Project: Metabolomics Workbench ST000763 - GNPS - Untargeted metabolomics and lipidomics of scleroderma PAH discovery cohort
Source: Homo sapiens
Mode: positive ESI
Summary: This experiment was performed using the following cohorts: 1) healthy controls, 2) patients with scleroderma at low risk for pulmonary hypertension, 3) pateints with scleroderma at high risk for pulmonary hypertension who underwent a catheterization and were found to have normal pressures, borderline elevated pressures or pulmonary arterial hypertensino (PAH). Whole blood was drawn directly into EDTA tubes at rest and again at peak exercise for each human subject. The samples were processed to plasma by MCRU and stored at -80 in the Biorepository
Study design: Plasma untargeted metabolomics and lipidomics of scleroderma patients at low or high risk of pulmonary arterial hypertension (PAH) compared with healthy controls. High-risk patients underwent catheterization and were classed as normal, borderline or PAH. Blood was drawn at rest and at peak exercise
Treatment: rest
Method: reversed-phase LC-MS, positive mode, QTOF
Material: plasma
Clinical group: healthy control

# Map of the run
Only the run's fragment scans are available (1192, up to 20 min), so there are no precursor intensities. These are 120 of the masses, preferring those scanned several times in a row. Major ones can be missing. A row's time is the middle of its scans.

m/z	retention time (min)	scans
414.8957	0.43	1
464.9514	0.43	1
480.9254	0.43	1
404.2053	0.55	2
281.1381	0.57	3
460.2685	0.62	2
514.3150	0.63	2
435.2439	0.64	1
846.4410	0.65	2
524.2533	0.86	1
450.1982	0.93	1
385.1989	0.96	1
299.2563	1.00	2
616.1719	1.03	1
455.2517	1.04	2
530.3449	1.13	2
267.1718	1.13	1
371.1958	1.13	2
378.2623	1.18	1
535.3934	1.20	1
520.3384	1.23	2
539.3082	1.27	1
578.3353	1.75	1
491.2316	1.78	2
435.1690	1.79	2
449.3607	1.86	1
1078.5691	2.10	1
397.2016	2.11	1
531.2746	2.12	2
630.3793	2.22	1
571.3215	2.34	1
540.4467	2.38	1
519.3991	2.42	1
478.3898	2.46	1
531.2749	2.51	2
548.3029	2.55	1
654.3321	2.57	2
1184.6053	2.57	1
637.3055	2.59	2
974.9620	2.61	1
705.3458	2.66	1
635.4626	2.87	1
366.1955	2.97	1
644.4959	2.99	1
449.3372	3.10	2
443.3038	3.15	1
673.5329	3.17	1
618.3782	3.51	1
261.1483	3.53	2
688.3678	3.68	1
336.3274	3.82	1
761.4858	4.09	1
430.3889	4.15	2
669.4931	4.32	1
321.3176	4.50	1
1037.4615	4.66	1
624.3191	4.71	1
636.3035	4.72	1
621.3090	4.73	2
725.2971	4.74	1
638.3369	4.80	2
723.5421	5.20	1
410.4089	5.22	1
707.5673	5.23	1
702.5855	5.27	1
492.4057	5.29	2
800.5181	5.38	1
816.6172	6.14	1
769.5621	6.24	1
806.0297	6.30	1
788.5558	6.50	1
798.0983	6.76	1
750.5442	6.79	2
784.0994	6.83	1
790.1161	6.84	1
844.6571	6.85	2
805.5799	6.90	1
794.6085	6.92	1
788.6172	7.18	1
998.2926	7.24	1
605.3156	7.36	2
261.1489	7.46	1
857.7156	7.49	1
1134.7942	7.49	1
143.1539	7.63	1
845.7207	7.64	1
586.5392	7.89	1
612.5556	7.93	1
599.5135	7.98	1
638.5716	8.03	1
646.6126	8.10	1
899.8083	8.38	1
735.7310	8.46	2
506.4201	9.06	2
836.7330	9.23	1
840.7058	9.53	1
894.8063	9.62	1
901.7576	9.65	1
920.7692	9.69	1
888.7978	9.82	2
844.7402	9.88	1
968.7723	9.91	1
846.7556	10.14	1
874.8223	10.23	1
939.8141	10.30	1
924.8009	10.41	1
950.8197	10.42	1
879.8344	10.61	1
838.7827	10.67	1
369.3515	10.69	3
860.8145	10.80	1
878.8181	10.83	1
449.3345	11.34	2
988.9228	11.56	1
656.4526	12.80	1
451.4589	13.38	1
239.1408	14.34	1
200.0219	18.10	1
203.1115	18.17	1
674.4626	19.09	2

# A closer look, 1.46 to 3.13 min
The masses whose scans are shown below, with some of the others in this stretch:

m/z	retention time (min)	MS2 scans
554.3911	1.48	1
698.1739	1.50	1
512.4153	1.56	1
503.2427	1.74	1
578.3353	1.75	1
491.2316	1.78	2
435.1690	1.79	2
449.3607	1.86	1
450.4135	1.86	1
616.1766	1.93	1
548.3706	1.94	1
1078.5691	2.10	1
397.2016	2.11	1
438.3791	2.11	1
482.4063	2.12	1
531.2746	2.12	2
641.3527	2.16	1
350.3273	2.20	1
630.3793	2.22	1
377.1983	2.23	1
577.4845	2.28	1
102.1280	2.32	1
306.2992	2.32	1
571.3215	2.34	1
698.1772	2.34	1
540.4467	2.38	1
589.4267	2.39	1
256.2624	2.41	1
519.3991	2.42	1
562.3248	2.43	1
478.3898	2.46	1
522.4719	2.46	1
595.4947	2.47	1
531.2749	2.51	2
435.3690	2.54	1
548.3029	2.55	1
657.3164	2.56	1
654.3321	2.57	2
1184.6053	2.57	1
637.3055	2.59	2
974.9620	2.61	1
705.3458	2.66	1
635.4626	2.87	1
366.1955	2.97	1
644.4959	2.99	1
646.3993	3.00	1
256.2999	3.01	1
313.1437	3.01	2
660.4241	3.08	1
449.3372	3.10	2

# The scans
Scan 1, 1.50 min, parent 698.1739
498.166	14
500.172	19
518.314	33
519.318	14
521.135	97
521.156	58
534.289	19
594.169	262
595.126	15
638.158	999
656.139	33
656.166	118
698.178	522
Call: Precursor loses C2H2O to 656.166, C2H4O2 to 638.158. No confident formula. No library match.

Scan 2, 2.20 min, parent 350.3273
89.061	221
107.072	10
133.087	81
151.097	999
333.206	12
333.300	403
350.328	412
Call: Tentatively 2-[2-(2-tridecoxyethoxy)ethoxy]ethanol, CCCCCCCCCCCCCOCCOCCOCCO or a related isomer (C19H40O4, [M+NH4]+). (p = 0.51). Likely class: Organooxygen compounds.
Peaks: 151.097: C6H15O4+ | 333.300: C19H41O4+ (loss of NH3) | 350.328: C19H44NO4+ (precursor)

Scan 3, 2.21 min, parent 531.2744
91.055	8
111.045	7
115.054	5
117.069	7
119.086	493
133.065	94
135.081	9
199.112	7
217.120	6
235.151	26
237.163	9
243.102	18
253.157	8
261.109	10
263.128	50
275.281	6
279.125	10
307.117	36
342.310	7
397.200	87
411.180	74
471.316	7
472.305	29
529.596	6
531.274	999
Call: Ion formula probably C33H39O6+. Another ion of the same compound would help confirm this. (p = 0.76).
Peaks: 119.086: C9H11+ | 133.065: C9H9O+ | 263.128: C15H19O4+ | 307.117: C16H19O6+ | 397.200: C24H29O5+ | 411.180: C24H27O6+ | 531.274: C33H39O6+ (precursor)

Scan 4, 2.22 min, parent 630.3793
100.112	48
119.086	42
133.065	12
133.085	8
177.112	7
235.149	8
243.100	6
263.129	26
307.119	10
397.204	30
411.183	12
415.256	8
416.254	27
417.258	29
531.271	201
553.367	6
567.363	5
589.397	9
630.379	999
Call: Fragments with one fitting formula: 119.086 C9H11+, 100.112 C6H14N+. No confident formula. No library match.

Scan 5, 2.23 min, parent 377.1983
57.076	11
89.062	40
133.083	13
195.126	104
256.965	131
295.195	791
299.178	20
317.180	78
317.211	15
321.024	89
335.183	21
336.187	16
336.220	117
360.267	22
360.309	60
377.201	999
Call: Tentative formulas, best first: C20H30N2O3P+ 0.08. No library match.

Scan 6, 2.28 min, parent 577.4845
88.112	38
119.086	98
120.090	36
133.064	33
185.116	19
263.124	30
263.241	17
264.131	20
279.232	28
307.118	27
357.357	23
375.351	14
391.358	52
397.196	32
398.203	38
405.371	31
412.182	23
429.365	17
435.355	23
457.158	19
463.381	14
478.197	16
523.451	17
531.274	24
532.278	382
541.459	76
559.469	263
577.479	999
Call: Fragments with one fitting formula: 119.086 C9H11+, 88.112 C5H14N+. No confident formula. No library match.

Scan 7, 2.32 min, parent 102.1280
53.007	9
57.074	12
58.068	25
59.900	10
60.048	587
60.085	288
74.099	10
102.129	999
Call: Ion formula probably C6H16N+.

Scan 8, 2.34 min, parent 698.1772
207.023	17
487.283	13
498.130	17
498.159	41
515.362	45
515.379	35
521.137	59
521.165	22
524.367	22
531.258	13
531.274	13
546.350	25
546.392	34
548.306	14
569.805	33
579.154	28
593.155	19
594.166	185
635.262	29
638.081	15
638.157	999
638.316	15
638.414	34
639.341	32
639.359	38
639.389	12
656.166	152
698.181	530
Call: Precursor loses C2H2O to 656.166, C2H4O2 to 638.157. Tentative formulas, best first: C26H36NO21+ 0.17. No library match.

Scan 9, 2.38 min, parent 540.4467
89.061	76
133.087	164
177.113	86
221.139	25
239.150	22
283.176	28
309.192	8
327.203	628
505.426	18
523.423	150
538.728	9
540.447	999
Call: Ion C28H62NO8+, likely [M+NH4]+ of C28H58O8; structure open. (p = 0.87).
Possible structures for C28H58O8 [M+NH4]+ (probability): CCCCCCCCCCCCCCOCCOCCOCCOCCOCCOCCOCCO (0.26) | CCCCCCCCCCCCC(C)OCCOCCOCCOCCOCCOCCOCCO (in silico) (0.06) | something else (0.68)
Peaks: 283.176: C12H27O7+ | 327.203: C14H31O8+ | 523.423: C28H59O8+ (loss of NH3) | 540.447: C28H62NO8+ (precursor)

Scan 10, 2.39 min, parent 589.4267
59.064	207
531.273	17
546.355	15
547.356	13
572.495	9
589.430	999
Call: Ion formula probably C30H62NaO9+. Another ion of the same compound would help confirm this.

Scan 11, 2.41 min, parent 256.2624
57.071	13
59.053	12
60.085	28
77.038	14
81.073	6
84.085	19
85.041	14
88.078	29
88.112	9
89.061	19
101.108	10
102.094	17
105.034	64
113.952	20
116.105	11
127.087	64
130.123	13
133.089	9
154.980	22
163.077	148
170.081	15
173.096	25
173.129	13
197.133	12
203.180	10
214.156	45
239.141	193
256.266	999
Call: Ion formula probably C16H34NO+.

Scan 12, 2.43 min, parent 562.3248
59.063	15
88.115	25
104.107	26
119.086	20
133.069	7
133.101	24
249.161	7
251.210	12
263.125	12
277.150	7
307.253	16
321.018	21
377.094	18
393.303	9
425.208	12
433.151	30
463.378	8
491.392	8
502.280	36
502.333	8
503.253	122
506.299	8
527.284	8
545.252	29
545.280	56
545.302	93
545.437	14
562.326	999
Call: Precursor loses NH3 to 545.302, C3H9N to 503.253. Fragments with one fitting formula: 133.101 C10H13+, 119.086 C9H11+, 104.107 C5H14NO+. Often a marker: 104.107 (choline); isomers are possible. No confident formula. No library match.

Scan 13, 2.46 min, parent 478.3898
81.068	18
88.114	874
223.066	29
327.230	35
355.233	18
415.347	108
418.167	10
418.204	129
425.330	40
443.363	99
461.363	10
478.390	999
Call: Composition C29H52NO4+; not identified further. This scan alone may not settle the call.

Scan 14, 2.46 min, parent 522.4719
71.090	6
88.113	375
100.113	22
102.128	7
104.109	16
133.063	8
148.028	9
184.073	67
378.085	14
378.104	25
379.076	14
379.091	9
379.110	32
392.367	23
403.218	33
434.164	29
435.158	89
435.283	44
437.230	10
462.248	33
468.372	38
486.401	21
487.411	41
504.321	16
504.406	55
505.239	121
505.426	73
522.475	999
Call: Ion formula probably C29H64NO6+. This spectrum alone may not be enough to confirm it.

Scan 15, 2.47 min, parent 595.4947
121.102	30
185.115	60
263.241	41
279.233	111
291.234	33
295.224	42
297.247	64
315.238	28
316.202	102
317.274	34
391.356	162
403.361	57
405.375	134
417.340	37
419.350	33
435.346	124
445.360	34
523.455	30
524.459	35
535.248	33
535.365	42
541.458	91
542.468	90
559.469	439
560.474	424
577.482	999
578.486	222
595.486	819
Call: Ion C36H67O6+, likely [M+H]+ of C36H66O6; structure open. This scan alone may not settle the call. (p = 0.76).
Possible structures for C36H66O6 [M+H]+ (probability): CCCCCCC(O)CC=CCCCCCCC(C(=O)O)C(=CCC(O)CCCCCC)CCCCCCCC(=O)O (0.15) | CCCCCCC(O)CC=CCCCCCCC(C(=O)O)C(=CCCCCCCCCO)CCCCCCCC(=O)O (0.06) | something else (0.79)
Peaks: 279.233: C18H31O2+ | 391.356: C26H47O2+ | 403.361: C27H47O2+ | 405.375: C27H49O2+ | 435.346: C27H47O4+ | 577.482: C36H65O5+ (loss of H2O)

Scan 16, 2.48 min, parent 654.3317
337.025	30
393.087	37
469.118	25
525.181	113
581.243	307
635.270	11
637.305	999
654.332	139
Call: Tentatively CC(C)(C)c1ccc(OP2(=O)OCC3(CO2)COP(=O)(Oc2ccc(C(C)(C)C)cc2C(C)(C)C)OC3)c(C(C)(C)C)c1 (C33H50O8P2, [M+NH4]+). (p = 0.63).
Possible structures for C33H50O8P2 [M+NH4]+ (probability): CC(C)(C)c1ccc(OP2(=O)OCC3(CO2)COP(=O)(Oc2ccc(C(C)(C)C)cc2C(C)(C)C)OC3)c(C(C)(C)C)c1 (0.63) | something else (0.37)
Peaks: 525.181: C25H35O8P2+ | 581.243: C29H43O8P2+ (loss of C4H11N) | 637.305: C33H51O8P2+ (loss of NH3) | 654.332: C33H54NO8P2+ (precursor)

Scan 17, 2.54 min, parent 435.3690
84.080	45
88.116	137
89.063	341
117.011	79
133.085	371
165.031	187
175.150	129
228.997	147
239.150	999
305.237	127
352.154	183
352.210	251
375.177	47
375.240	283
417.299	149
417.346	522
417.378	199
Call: Ion formula probably C24H51O6+. This scan alone may not settle the call.

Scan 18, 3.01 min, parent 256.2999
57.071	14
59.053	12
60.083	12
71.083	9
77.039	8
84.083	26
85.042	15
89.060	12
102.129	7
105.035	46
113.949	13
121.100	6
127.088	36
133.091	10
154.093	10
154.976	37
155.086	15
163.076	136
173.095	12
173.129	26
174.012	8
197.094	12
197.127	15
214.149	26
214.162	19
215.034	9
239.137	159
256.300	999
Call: Fragments with one fitting formula: 57.071 C4H9+. No confident formula. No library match.

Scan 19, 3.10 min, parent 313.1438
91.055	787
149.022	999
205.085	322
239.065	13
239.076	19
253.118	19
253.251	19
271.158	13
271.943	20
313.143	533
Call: Composition C19H21O4+; not identified further. This scan alone may not settle the call.

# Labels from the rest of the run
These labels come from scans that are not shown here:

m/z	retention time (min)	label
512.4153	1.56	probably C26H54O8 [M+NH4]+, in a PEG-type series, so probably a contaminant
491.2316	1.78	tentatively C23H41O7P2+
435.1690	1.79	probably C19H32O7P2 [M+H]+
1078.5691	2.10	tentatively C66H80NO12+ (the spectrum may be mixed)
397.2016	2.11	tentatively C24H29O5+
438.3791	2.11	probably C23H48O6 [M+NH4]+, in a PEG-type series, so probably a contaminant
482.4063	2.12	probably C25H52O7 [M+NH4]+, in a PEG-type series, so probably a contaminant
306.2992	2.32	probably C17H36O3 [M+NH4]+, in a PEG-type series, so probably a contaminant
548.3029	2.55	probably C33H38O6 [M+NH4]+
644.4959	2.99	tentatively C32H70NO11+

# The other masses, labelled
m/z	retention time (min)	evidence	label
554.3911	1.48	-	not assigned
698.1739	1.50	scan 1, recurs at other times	not assigned (perhaps background, or a peak's tail)
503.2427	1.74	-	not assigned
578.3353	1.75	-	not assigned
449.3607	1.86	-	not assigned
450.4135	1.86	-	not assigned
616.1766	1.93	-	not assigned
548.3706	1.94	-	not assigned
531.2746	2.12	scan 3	tentatively C33H39O6+
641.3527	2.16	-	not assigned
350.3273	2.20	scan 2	tentatively 2-[2-(2-tridecoxyethoxy)ethoxy]ethanol or an isomer, C19H40O4 [M+NH4]+, usually a lab contaminant
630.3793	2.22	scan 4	not assigned
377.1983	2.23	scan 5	not assigned
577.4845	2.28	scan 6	not assigned
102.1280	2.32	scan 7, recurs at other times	tentatively C6H16N+ (perhaps background, or a peak's tail)
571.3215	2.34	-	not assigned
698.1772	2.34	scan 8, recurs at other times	not assigned (perhaps background, or a peak's tail)
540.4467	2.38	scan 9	probably C28H58O8 [M+NH4]+, in a PEG-type series, so probably a contaminant
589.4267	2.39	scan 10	tentatively C30H62NaO9+
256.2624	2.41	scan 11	tentatively C16H34NO+
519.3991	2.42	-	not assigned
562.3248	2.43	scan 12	not assigned
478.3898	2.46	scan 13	probably C29H52NO4+
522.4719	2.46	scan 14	tentatively C29H64NO6+
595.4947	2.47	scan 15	probably C36H66O6 [M+H]+
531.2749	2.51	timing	probably [M+H]+ of the molecule that gives 548.3029 (C33H38O6)
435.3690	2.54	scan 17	tentatively C24H51O6+
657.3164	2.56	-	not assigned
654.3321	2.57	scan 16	tentatively CC(C)(C)c1ccc(OP2(=O)OCC3(CO2)COP(=O)(Oc2ccc(C(C)(C)C)cc2C(C)(C)C)OC3)c(C(C)(C)C)c1, C33H50O8P2 [M+NH4]+, usually a lab contaminant
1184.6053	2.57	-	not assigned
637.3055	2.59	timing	probably [M+H]+ of the molecule that gives 654.3321 (C33H50O8P2), usually a lab contaminant
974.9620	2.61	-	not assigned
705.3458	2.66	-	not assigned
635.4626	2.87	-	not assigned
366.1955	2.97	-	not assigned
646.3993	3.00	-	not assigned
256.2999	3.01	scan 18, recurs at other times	not assigned (perhaps background, or a peak's tail)
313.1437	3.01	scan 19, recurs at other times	probably C19H21O4+ (perhaps background, or a peak's tail)
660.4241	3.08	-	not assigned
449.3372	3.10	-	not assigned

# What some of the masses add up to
- At 2.55 min, 2 masses probably come from one molecule, C33H38O6: 548.3029 [M+NH4]+ and 531.2749 [M+H]+.
- At 2.57 min, 2 masses probably come from one molecule, tentatively CC(C)(C)c1ccc(OP2(=O)OCC3(CO2)COP(=O)(Oc2ccc(C(C)(C)C)cc2C(C)(C)C)OC3)c(C(C)(C)C)c1 (C33H50O8P2), usually a lab contaminant: 654.3321 [M+NH4]+ and 637.3055 [M+H]+.